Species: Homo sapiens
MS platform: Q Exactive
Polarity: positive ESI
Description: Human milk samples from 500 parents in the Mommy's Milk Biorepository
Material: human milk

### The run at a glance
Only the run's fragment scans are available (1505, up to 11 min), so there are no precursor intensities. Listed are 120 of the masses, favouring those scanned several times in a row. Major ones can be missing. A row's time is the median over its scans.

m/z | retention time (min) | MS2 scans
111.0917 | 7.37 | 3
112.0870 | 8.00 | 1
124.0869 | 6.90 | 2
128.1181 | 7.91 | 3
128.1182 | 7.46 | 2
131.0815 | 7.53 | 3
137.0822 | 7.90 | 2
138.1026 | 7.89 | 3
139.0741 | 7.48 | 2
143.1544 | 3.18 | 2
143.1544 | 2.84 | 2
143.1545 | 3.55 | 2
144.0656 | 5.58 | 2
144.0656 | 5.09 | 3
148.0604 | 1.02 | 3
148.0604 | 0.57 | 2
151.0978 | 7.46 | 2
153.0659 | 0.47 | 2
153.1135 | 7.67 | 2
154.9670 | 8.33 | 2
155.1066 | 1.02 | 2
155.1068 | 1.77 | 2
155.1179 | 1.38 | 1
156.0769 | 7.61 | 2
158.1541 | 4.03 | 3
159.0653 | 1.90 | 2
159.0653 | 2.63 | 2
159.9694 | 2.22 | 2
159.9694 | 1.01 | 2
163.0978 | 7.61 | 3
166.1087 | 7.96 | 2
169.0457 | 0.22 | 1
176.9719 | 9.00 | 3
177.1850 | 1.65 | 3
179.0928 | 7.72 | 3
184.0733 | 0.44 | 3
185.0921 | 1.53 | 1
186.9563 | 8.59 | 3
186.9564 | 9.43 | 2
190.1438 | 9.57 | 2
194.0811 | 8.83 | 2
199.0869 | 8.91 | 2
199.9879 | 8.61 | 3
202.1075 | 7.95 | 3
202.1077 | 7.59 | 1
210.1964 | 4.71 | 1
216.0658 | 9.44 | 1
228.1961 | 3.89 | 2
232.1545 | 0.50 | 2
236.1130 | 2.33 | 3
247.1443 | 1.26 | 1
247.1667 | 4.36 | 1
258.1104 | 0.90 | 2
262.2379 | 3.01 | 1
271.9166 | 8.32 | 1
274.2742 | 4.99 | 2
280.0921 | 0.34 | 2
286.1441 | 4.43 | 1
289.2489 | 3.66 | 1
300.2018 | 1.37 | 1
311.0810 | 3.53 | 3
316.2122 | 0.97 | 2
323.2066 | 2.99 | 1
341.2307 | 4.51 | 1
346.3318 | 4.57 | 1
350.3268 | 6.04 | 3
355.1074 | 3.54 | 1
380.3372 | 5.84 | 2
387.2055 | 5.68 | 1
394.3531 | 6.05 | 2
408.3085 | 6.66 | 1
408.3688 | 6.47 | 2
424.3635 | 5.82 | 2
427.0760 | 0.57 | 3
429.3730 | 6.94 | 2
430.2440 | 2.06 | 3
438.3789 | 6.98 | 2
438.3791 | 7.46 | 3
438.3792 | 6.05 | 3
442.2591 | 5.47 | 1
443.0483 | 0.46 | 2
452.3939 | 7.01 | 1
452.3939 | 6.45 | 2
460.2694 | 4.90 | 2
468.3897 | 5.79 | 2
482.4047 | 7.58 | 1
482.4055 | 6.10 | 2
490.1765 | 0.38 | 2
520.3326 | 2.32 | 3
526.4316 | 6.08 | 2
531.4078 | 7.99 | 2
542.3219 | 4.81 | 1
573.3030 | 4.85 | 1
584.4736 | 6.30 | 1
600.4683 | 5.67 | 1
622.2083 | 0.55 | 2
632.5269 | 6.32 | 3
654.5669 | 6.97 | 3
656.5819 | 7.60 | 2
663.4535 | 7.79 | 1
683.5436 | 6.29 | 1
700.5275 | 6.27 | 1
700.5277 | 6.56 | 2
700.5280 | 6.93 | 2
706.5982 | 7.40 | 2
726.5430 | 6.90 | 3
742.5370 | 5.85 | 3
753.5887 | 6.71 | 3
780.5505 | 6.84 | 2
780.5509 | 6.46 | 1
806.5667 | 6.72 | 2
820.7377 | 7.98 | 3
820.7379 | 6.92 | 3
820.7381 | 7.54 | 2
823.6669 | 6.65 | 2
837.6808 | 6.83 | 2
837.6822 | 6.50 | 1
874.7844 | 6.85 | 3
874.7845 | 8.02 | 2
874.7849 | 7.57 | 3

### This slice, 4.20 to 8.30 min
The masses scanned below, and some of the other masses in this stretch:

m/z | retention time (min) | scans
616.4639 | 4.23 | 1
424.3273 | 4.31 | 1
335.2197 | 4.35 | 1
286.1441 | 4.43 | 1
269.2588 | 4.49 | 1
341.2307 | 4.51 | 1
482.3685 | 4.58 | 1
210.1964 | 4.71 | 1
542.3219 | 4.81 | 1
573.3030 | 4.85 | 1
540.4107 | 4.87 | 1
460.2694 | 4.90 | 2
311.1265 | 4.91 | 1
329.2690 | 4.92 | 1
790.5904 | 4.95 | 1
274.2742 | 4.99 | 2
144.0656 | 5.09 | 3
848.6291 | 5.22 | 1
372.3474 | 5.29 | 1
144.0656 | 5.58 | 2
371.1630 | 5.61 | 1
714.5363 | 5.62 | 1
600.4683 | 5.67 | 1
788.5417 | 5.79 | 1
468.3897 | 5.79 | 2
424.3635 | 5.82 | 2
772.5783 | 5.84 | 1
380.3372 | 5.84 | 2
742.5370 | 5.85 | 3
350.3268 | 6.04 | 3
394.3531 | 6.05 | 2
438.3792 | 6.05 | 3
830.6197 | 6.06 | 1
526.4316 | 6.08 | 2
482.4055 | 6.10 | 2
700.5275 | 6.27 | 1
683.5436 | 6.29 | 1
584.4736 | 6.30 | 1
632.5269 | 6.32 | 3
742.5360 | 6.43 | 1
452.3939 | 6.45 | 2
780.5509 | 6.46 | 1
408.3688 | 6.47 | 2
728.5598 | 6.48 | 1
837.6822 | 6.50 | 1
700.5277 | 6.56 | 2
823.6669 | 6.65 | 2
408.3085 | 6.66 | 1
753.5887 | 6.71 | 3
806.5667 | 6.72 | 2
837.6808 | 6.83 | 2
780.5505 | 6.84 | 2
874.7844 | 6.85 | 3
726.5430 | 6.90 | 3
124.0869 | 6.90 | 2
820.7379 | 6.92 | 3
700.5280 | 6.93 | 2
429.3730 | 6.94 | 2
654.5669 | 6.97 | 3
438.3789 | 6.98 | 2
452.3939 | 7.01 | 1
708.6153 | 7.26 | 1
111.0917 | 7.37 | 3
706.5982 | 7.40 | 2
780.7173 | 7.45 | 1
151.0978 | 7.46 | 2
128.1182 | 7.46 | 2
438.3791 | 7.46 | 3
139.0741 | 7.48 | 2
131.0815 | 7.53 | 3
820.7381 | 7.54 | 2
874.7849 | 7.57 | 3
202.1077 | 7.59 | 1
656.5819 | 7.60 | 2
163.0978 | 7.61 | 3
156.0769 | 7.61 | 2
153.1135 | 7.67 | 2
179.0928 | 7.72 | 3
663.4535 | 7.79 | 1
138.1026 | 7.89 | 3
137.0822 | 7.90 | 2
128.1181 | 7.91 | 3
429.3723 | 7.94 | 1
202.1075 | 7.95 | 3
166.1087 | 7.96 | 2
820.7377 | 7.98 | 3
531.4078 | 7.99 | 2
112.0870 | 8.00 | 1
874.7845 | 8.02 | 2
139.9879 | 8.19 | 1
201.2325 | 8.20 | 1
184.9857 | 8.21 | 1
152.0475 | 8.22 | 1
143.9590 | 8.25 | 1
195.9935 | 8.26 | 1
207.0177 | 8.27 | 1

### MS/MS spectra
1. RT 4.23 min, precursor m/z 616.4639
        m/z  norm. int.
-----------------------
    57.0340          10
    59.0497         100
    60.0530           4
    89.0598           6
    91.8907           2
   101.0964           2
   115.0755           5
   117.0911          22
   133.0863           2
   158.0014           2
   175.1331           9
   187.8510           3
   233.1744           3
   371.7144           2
Likely PPG (10), CC(O)COC(C)COC(C)COC(C)COC(C)COC(C)COC(C)COC(C)COC(C)COC(C)CO (C30H62O11, [M+NH4]+). Class: Organooxygen compounds.
Peaks: m/z 57.0340 C3H5O+; m/z 59.0497 C3H7O+; m/z 89.0598 C4H9O2+ from *COC(C)CO; m/z 115.0755 C6H11O2+; m/z 117.0911 C6H13O2+; m/z 175.1331 C9H19O3+
Structure candidates for C30H62O11 [M+NH4]+, most likely first: 0.80 PPG (10), CC(O)COC(C)COC(C)COC(C)COC(C)COC(C)COC(C)COC(C)COC(C)COC(C)CO; 0.06 CC(O)COC(C)COC(C)COC(C)COC(C)COCC(C)OCC(C)OCC(C)OCC(C)OCC(C)O; 0.14 none of these

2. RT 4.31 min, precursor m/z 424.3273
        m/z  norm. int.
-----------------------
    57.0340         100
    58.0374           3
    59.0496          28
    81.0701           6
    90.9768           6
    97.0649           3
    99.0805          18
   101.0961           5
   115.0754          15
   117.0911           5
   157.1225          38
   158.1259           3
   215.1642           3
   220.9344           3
Tentatively C=CCOCC(C)OCC(C)OCC(C)OCC(C)OCC(C)OCC(C)O (C21H42O7, [M+NH4]+). Class: Organooxygen compounds.
Peaks: m/z 57.0340 C3H5O+; m/z 59.0496 C3H7O+; m/z 81.0701 C6H9+; m/z 99.0805 C6H11O+; m/z 101.0961 C6H13O+; m/z 115.0754 C6H11O2+; m/z 117.0911 C6H13O2+; m/z 157.1225 C9H17O2+
Structure candidates for C21H42O7 [M+NH4]+, most likely first: 0.61 C=CCOCC(C)OCC(C)OCC(C)OCC(C)OCC(C)OCC(C)O; 0.03 C=CCOC(C)COC(C)COC(C)COC(C)COC(C)COC(C)CO (in silico); 0.36 none of these

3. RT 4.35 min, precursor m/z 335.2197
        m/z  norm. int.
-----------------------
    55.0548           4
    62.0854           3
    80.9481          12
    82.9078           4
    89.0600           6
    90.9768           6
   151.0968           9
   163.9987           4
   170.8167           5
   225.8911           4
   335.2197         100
The ion is C18H32NaO4+. Another ion of the same compound would help confirm this.

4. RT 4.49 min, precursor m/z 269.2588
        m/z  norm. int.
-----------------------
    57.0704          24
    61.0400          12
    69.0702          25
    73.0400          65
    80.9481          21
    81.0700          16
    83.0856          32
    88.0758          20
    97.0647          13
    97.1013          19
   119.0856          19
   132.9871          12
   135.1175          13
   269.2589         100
Best ion formula, uncertain: C16H33N2O+.
Peaks: m/z 57.0704 C4H9+; m/z 69.0702 C5H9+; m/z 73.0400 C2H5N2O+ loss of C14H28; m/z 81.0700 C6H9+ loss of C10H24N2O; m/z 83.0856 C6H11+ loss of C10H22N2O; m/z 88.0758 C4H10NO+ loss of C12H23N; m/z 97.0647 C6H9O+ loss of C10H24N2; m/z 97.1013 C7H13+ loss of C9H20N2O; m/z 119.0856 C9H11+; m/z 135.1175 C10H15+; m/z 269.2589 precursor

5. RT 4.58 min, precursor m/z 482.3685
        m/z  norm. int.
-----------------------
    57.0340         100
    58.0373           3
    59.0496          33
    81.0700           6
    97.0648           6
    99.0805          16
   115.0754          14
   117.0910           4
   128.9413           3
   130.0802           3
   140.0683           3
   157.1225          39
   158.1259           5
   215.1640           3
C24H52NO8+; most likely C24H48O8 as [M+NH4]+. No structure assigned. Class: Organooxygen compounds.
Peaks: m/z 57.0340 C3H5O+; m/z 59.0496 C3H7O+; m/z 81.0700 C6H9+; m/z 97.0648 C6H9O+; m/z 99.0805 C6H11O+; m/z 115.0754 C6H11O2+; m/z 117.0910 C6H13O2+; m/z 157.1225 C9H17O2+
Structure candidates for C24H48O8 [M+NH4]+, most likely first: 0.22 C=CCOCC(C)OCC(C)OCC(C)OCC(C)OCC(C)OCC(C)OCC(C)O (in silico); 0.78 none of these

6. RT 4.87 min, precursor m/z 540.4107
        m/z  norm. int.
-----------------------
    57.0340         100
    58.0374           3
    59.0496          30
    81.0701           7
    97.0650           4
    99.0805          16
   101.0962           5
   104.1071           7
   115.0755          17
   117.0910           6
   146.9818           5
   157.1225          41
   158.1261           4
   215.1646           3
C27H58NO9+; most likely C27H54O9 as [M+NH4]+. No structure assigned. Class: Organooxygen compounds.
Peaks: m/z 57.0340 C3H5O+; m/z 59.0496 C3H7O+; m/z 81.0701 C6H9+; m/z 97.0650 C6H9O+; m/z 99.0805 C6H11O+; m/z 101.0962 C6H13O+; m/z 115.0755 C6H11O2+; m/z 117.0910 C6H13O2+; m/z 157.1225 C9H17O2+
Structure candidates for C27H54O9 [M+NH4]+, most likely first: 0.19 C=CCOCC(C)OCC(C)OCC(C)OCC(C)OCC(C)OCC(C)OCC(C)OCC(C)O (in silico); 0.03 C=CCOC(C)COC(C)COC(C)COC(C)COC(C)COC(C)COC(C)COC(C)CO (in silico); 0.78 none of these

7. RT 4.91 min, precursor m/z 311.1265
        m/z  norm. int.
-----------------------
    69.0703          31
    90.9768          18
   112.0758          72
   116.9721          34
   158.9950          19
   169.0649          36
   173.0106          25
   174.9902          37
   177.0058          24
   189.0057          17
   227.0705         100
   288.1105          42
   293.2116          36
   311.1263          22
By mass alone: 112.0758 C6H10NO+, 69.0703 C5H9+. Formula: undetermined. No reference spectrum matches.

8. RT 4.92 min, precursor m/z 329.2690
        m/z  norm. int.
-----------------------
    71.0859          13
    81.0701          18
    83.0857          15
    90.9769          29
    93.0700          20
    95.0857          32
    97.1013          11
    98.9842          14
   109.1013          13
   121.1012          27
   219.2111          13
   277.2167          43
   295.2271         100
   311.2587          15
Likely the lipid MG 16:1 (C19H36O4, [M+H]+).
Peaks: m/z 71.0859 C5H11+; m/z 81.0701 C6H9+; m/z 83.0857 C6H11+; m/z 93.0700 C7H9+; m/z 95.0857 C7H11+; m/z 97.1013 C7H13+; m/z 109.1013 C8H13+; m/z 121.1012 C9H13+; m/z 219.2111 C16H27+; m/z 277.2167 C18H29O2+; m/z 295.2271 C18H31O3+; m/z 311.2587 C19H35O3+ loss of H2O

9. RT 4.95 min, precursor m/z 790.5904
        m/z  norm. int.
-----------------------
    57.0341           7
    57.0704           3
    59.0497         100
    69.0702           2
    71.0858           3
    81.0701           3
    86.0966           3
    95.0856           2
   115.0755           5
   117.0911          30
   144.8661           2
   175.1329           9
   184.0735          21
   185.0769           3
Likely CC(O)COC(C)COC(C)COC(C)COC(C)COC(C)COC(C)COC(C)COC(C)COC(C)COC(C)COC(C)COC(C)CO (C39H80O14, [M+NH4]+). Class: Organooxygen compounds.
Peaks: m/z 57.0341 C3H5O+; m/z 59.0497 C3H7O+; m/z 115.0755 C6H11O2+; m/z 117.0911 C6H13O2+; m/z 175.1329 C9H19O3+
Structure candidates for C39H80O14 [M+NH4]+, most likely first: 0.74 CC(O)COC(C)COC(C)COC(C)COC(C)COC(C)COC(C)COC(C)COC(C)COC(C)COC(C)COC(C)COC(C)CO; 0.26 none of these

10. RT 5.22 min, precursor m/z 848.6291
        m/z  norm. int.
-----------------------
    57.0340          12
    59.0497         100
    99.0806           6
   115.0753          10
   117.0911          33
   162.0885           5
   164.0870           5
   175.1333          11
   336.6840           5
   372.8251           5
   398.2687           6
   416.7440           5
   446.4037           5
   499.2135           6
Likely CC(O)COC(C)COC(C)COC(C)COC(C)COC(C)COC(C)COC(C)COC(C)COC(C)COC(C)COC(C)COC(C)COC(C)CO (C42H86O15, [M+NH4]+). Class: Organooxygen compounds.
Peaks: m/z 57.0340 C3H5O+; m/z 59.0497 C3H7O+; m/z 99.0806 C6H11O+; m/z 115.0753 C6H11O2+; m/z 117.0911 C6H13O2+; m/z 175.1333 C9H19O3+; m/z 398.2687 C25H36NO3+
Structure candidates for C42H86O15 [M+NH4]+, most likely first: 0.78 CC(O)COC(C)COC(C)COC(C)COC(C)COC(C)COC(C)COC(C)COC(C)COC(C)COC(C)COC(C)COC(C)COC(C)CO; 0.22 none of these

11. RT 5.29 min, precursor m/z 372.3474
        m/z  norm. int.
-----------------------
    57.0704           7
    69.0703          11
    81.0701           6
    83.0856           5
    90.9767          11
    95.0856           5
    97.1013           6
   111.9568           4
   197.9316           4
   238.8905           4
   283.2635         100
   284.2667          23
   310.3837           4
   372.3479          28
[M]+ of C22H46NO3; probably 2-hexadecanoyloxyethyl-(2-hydroxyethyl)-dimethylazanium, CCCCCCCCCCCCCCCC(=O)OCC[N+](C)(C)CCO or a near isomer.
Peaks: m/z 57.0704 C4H9+; m/z 69.0703 C5H9+; m/z 81.0701 C6H9+; m/z 83.0856 C6H11+; m/z 95.0856 C7H11+; m/z 97.1013 C7H13+; m/z 283.2635 C18H35O2+ loss of C4H11NO; m/z 372.3479 precursor

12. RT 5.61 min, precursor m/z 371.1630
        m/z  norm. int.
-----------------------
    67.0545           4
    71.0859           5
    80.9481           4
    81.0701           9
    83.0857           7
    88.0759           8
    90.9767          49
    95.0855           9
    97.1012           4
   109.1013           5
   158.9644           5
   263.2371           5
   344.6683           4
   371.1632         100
By mass alone: 109.1013 C8H13+, 97.1012 C7H13+, 95.0855 C7H11+, 88.0759 C4H10NO+, 83.0857 C6H11+, 81.0701 C6H9+, 71.0859 C5H11+, 67.0545 C5H7+. Formula: undetermined. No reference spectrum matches.

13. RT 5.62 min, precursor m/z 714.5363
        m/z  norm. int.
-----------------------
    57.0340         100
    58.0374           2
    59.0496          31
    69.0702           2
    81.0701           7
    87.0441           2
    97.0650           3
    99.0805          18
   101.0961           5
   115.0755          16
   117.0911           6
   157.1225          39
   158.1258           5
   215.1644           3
Best ion formula, uncertain: C36H76NO12+.
Peaks: m/z 57.0340 C3H5O+; m/z 59.0496 C3H7O+; m/z 81.0701 C6H9+; m/z 99.0805 C6H11O+; m/z 101.0961 C6H13O+; m/z 115.0755 C6H11O2+; m/z 117.0911 C6H13O2+; m/z 157.1225 C9H17O2+
Structure candidates for C36H72O12 [M+NH4]+, most likely first: 0.14 C=CCOCC(C)OCC(C)OCC(C)OCC(C)OCC(C)OCC(C)OCC(C)OCC(C)OCC(C)OCC(C)OCC(C)O (in silico); 0.86 none of these

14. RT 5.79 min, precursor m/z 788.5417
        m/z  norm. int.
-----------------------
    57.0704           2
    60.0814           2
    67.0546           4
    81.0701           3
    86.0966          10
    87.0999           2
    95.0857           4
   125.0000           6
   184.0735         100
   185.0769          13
Likely the lipid PS 36:2 (C42H78NO10P, [M+H]+).
Peaks: m/z 86.0966 C5H12N+; m/z 95.0857 C7H11+; m/z 125.0000 C2H6O4P+; m/z 184.0735 C5H15NO4P+

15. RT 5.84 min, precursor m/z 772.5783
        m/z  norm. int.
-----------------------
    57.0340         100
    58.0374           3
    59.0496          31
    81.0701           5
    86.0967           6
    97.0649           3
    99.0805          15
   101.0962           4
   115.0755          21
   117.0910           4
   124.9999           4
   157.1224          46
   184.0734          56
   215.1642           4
By mass alone: 157.1224 C9H17O2+, 115.0755 C6H11O2+, 99.0805 C6H11O+, 86.0967 C5H12N+, 81.0701 C6H9+, 59.0496 C3H7O+, 57.0340 C3H5O+. Formula: undetermined. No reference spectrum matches.

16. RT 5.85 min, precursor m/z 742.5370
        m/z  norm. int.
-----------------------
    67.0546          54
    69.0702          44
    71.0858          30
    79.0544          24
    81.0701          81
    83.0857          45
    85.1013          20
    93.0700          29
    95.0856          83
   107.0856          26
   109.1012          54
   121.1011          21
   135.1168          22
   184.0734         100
Best ion formula, uncertain: C41H77NO8P+.
Peaks: m/z 67.0546 C5H7+; m/z 69.0702 C5H9+; m/z 71.0858 C5H11+; m/z 79.0544 C6H7+; m/z 81.0701 C6H9+; m/z 83.0857 C6H11+; m/z 85.1013 C6H13+; m/z 93.0700 C7H9+; m/z 95.0856 C7H11+; m/z 107.0856 C8H11+; m/z 109.1012 C8H13+; m/z 121.1011 C9H13+; m/z 135.1168 C10H15+; m/z 184.0734 C5H15NO4P+

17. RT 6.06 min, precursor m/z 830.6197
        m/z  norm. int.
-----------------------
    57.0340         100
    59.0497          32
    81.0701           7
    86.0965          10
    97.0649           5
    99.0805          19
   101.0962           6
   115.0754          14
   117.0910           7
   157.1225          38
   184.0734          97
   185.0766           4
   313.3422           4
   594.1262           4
By mass alone: 157.1225 C9H17O2+, 117.0910 C6H13O2+, 115.0754 C6H11O2+, 101.0962 C6H13O+, 99.0805 C6H11O+, 97.0649 C6H9O+, 86.0965 C5H12N+, 81.0701 C6H9+, 59.0497 C3H7O+. Formula: undetermined. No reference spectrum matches.

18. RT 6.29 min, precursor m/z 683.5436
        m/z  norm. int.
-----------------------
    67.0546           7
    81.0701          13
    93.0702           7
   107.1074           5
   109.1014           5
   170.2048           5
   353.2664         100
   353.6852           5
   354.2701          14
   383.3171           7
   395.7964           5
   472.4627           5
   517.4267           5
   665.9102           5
The ion is C38H76NaO8+. This scan alone may not settle the call.
Peaks: m/z 67.0546 C5H7+; m/z 81.0701 C6H9+; m/z 93.0702 C7H9+; m/z 109.1014 C8H13+; m/z 353.2664 C19H38NaO4+

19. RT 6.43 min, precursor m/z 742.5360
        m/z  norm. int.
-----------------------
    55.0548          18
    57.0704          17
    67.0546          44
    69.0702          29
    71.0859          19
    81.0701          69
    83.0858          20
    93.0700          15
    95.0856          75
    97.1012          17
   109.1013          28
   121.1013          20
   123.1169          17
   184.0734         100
Best ion formula, uncertain: C41H77NO8P+.
Peaks: m/z 55.0548 C4H7+; m/z 57.0704 C4H9+; m/z 67.0546 C5H7+; m/z 69.0702 C5H9+; m/z 71.0859 C5H11+; m/z 81.0701 C6H9+; m/z 83.0858 C6H11+; m/z 93.0700 C7H9+; m/z 95.0856 C7H11+; m/z 97.1012 C7H13+; m/z 109.1013 C8H13+; m/z 121.1013 C9H13+; m/z 123.1169 C9H15+; m/z 184.0734 C5H15NO4P+

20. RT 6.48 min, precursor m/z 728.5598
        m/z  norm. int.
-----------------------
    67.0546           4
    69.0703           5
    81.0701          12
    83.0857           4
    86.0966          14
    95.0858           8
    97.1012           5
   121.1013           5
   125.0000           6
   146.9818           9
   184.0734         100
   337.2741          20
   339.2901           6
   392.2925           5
Best ion formula, uncertain: C41H79NO7P+.
Peaks: m/z 67.0546 C5H7+; m/z 69.0703 C5H9+; m/z 81.0701 C6H9+; m/z 83.0857 C6H11+; m/z 86.0966 C5H12N+; m/z 95.0858 C7H11+; m/z 97.1012 C7H13+; m/z 121.1013 C9H13+; m/z 125.0000 C2H6O4P+; m/z 184.0734 C5H15NO4P+; m/z 337.2741 C21H37O3+; m/z 339.2901 C21H39O3+; m/z 392.2925 C20H43NO4P+

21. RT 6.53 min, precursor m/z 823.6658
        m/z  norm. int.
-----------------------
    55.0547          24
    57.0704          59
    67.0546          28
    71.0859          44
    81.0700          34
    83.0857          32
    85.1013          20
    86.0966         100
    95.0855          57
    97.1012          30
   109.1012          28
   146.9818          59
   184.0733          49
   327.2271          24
By mass alone: 109.1012 C8H13+, 97.1012 C7H13+, 95.0855 C7H11+, 86.0966 C5H12N+, 85.1013 C6H13+, 83.0857 C6H11+, 81.0700 C6H9+, 71.0859 C5H11+, 67.0546 C5H7+, 57.0704 C4H9+, 55.0547 C4H7+. Formula: undetermined. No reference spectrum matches.

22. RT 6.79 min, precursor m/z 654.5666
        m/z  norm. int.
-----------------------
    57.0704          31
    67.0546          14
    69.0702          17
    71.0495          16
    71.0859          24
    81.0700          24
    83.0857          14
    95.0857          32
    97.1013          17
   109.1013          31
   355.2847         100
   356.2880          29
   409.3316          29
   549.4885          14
Best ion formula, uncertain: C39H76NO6+.
Peaks: m/z 57.0704 C4H9+; m/z 67.0546 C5H7+; m/z 69.0702 C5H9+; m/z 71.0495 C4H7O+; m/z 71.0859 C5H11+; m/z 81.0700 C6H9+; m/z 83.0857 C6H11+; m/z 95.0857 C7H11+; m/z 97.1013 C7H13+; m/z 109.1013 C8H13+; m/z 355.2847 C21H39O4+; m/z 409.3316 C25H45O4+; m/z 549.4885 C35H65O4+ loss of C4H11NO2

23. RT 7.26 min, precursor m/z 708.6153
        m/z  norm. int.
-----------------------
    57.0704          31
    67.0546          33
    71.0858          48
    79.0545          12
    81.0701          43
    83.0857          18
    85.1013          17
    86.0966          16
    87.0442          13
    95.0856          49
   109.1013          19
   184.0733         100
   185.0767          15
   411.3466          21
By mass alone: 109.1013 C8H13+, 95.0856 C7H11+, 87.0442 C4H7O2+, 86.0966 C5H12N+, 85.1013 C6H13+, 83.0857 C6H11+, 81.0701 C6H9+, 79.0545 C6H7+, 71.0858 C5H11+, 67.0546 C5H7+, 57.0704 C4H9+. Formula: undetermined. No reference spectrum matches.

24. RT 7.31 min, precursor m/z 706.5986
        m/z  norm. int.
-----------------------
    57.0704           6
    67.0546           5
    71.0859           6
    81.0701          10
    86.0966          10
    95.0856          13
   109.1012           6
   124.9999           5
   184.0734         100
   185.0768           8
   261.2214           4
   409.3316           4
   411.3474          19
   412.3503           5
By mass alone: 109.1012 C8H13+, 95.0856 C7H11+, 86.0966 C5H12N+, 81.0701 C6H9+, 71.0859 C5H11+, 67.0546 C5H7+. Formula: undetermined. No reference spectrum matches.

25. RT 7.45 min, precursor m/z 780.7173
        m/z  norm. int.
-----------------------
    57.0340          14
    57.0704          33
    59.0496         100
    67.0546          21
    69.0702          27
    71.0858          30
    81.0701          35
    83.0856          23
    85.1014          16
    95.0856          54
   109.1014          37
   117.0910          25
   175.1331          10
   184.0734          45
By mass alone: 117.0910 C6H13O2+, 109.1014 C8H13+, 95.0856 C7H11+, 85.1014 C6H13+, 83.0856 C6H11+, 81.0701 C6H9+, 71.0858 C5H11+, 69.0702 C5H9+, 67.0546 C5H7+, 59.0496 C3H7O+, 57.0704 C4H9+. Formula: undetermined. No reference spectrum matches.

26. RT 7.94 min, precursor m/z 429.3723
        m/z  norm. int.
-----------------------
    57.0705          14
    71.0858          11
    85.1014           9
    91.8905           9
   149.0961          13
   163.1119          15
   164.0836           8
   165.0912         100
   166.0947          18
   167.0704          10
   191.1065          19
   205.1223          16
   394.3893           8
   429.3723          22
Best ion formula, uncertain: C29H49O2+.
Peaks: m/z 57.0705 C4H9+; m/z 71.0858 C5H11+; m/z 85.1014 C6H13+; m/z 149.0961 C10H13O+; m/z 163.1119 C11H15O+; m/z 165.0912 C10H13O2+; m/z 191.1065 C12H15O2+; m/z 205.1223 C13H17O2+; m/z 429.3723 precursor

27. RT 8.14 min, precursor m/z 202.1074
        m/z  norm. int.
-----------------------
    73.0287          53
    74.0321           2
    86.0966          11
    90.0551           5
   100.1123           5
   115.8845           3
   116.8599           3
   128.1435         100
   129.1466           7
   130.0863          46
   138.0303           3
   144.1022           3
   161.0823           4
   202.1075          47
The ion is C9H16NO4+. This scan alone may not settle the call.
Peaks: m/z 73.0287 C3H5O2+ loss of C6H11NO2; m/z 86.0966 C5H12N+ loss of C4H4O4; m/z 90.0551 C3H8NO2+ loss of C6H8O2; m/z 100.1123 C6H14N+ loss of C3H2O4; m/z 130.0863 C6H12NO2+ loss of C3H4O2; m/z 202.1075 precursor

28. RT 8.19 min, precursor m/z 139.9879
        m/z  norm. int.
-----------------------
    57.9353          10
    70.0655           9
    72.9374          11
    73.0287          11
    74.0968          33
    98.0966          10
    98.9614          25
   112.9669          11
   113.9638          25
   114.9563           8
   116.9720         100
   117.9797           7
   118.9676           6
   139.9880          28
Likely inorganic or metal-containing ion.

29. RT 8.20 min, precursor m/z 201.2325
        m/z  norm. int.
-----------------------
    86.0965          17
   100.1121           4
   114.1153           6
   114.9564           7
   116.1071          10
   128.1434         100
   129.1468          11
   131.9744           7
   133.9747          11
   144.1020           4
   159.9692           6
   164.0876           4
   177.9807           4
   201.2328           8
C12H29N2+; most likely C12H28N2 as [M+H]+. No structure assigned.
Peaks: m/z 86.0965 C5H12N+ loss of C7H17N; m/z 128.1434 C8H18N+ loss of C4H11N; m/z 201.2328 precursor
Structure candidates for C12H28N2 [M+H]+, most likely first: 0.18 N,N,N',N'-tetraethylbutane-1,4-diamine, CCN(CC)CCCCN(CC)CC; 0.82 none of these

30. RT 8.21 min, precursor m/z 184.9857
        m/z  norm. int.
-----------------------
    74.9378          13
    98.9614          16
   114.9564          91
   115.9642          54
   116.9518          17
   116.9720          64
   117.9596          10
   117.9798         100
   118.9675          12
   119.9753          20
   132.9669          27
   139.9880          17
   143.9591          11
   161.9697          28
Likely inorganic or metal-containing ion. This scan alone may not settle the call.

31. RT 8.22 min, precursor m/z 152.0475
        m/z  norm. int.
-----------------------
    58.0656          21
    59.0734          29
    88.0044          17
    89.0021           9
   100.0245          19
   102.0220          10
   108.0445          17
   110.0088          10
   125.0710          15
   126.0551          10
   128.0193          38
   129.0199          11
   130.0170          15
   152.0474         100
Best ion formula, uncertain: C6H11KNO+. Another ion of the same compound would help confirm this.

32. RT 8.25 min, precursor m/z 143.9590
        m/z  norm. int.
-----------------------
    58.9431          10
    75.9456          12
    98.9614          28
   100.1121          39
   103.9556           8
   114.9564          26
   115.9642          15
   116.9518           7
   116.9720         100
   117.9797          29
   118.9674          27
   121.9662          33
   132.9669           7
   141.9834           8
Likely inorganic or metal-containing ion.

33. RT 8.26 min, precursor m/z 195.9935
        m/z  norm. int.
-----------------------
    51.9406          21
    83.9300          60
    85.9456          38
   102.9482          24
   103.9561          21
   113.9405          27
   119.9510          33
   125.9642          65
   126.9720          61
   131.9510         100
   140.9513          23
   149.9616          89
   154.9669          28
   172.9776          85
Likely inorganic or metal-containing ion.

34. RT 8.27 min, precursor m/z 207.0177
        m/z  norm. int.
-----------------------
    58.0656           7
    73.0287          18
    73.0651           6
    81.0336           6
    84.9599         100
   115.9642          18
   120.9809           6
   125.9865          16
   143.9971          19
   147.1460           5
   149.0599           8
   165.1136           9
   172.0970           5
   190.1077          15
Probably not a sample metabolite as such: calcium adduct ion, CaC5H11O6+.

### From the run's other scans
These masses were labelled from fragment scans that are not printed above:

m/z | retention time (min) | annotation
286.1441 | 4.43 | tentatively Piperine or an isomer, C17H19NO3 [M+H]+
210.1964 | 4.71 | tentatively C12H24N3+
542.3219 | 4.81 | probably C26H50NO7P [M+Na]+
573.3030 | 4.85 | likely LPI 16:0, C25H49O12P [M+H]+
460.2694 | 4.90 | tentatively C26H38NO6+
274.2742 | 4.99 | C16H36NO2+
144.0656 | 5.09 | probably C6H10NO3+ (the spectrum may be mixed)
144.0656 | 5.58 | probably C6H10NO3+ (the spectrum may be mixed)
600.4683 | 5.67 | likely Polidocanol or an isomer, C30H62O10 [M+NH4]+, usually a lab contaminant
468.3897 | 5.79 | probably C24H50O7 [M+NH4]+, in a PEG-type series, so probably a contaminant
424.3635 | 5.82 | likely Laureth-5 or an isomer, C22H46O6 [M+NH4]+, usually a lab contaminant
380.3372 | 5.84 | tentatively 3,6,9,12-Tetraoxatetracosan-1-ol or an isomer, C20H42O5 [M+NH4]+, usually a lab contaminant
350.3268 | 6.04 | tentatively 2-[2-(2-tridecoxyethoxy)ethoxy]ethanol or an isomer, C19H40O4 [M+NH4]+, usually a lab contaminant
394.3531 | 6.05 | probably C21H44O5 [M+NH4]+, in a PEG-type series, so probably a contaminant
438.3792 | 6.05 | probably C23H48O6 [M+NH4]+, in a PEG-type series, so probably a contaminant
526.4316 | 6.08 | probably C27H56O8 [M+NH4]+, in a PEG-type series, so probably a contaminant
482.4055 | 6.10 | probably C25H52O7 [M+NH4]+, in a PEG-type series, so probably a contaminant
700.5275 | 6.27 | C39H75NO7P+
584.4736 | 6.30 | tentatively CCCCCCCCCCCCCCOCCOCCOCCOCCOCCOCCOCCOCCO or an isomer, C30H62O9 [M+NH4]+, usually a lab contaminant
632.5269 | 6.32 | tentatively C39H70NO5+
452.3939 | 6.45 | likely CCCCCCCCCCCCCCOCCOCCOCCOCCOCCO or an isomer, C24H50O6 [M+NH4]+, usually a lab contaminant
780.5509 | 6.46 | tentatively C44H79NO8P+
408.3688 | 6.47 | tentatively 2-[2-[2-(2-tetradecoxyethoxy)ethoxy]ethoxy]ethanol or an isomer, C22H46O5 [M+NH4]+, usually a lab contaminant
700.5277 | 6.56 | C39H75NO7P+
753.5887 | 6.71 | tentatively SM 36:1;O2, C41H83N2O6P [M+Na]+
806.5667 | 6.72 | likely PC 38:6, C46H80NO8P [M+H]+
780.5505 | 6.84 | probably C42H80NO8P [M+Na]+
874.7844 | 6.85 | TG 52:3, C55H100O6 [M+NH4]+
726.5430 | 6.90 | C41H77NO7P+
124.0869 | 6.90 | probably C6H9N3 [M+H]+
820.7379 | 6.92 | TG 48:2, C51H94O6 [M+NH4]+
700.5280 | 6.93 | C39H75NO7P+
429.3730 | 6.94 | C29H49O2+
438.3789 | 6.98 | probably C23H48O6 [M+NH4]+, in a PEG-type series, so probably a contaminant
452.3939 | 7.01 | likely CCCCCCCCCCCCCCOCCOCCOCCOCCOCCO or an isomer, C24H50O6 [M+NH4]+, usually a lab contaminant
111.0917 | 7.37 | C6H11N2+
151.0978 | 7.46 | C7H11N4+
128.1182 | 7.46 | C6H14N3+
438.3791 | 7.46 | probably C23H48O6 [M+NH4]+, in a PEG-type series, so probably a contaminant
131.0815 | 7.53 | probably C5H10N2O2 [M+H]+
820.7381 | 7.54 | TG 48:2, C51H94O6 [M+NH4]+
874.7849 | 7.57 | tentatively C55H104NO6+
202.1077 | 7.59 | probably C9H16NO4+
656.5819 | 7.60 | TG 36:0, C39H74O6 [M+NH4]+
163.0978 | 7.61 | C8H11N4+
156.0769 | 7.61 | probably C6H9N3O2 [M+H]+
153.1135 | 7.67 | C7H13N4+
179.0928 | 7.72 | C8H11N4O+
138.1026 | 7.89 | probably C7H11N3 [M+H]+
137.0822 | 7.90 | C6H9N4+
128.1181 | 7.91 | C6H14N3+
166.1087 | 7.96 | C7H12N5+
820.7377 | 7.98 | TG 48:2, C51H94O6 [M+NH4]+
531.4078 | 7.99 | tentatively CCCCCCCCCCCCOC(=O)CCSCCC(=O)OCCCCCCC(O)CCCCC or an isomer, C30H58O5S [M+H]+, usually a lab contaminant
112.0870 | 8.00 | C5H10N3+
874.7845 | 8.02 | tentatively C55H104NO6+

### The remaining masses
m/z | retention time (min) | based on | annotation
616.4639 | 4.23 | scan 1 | likely PPG (10), C30H62O11 [M+NH4]+, usually a lab contaminant
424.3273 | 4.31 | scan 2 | tentatively C=CCOCC(C)OCC(C)OCC(C)OCC(C)OCC(C)OCC(C)O, C21H42O7 [M+NH4]+, usually a lab contaminant
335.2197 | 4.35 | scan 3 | probably C18H32NaO4+
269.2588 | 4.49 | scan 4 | tentatively C16H33N2O+
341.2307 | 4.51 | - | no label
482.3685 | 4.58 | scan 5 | probably C24H48O8 [M+NH4]+
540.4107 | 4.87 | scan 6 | probably C27H54O9 [M+NH4]+
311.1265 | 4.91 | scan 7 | no label
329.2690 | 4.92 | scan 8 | likely MG 16:1, C19H36O4 [M+H]+
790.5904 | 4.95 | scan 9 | likely CC(O)COC(C)COC(C)COC(C)COC(C)COC(C)COC(C)COC(C)COC(C)COC(C)COC(C)COC(C)COC(C)CO, C39H80O14 [M+NH4]+, usually a lab contaminant
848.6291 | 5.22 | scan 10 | likely CC(O)COC(C)COC(C)COC(C)COC(C)COC(C)COC(C)COC(C)COC(C)COC(C)COC(C)COC(C)COC(C)COC(C)CO, C42H86O15 [M+NH4]+, usually a lab contaminant
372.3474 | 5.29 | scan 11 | likely 2-hexadecanoyloxyethyl-(2-hydroxyethyl)-dimethylazanium or an isomer, C22H46NO3 [M]+
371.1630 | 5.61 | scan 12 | no label
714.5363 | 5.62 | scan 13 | tentatively C36H76NO12+
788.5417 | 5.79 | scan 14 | likely PS 36:2, C42H78NO10P [M+H]+
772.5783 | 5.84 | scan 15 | no label
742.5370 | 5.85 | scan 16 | tentatively C41H77NO8P+
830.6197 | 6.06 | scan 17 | no label
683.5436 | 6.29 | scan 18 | probably C38H76NaO8+
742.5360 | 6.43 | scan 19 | tentatively C41H77NO8P+
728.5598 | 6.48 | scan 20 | tentatively C41H79NO7P+
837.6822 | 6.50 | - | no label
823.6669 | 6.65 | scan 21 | no label
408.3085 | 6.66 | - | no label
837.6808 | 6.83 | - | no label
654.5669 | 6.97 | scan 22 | tentatively C39H76NO6+
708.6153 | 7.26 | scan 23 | no label
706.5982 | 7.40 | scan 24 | no label
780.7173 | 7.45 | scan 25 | no label
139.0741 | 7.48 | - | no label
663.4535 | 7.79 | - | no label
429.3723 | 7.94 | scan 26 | tentatively C29H49O2+
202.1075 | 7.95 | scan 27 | probably C9H16NO4+
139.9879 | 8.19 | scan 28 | probably an inorganic or metal-containing ion
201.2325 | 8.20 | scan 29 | probably C12H28N2 [M+H]+
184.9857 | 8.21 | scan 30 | probably an inorganic or metal-containing ion
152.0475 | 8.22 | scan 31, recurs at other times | tentatively C6H11KNO+ (perhaps background, or a peak's tail)
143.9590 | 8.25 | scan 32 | probably an inorganic or metal-containing ion
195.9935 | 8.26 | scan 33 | probably an inorganic or metal-containing ion
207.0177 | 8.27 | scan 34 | probably a calcium adduct ion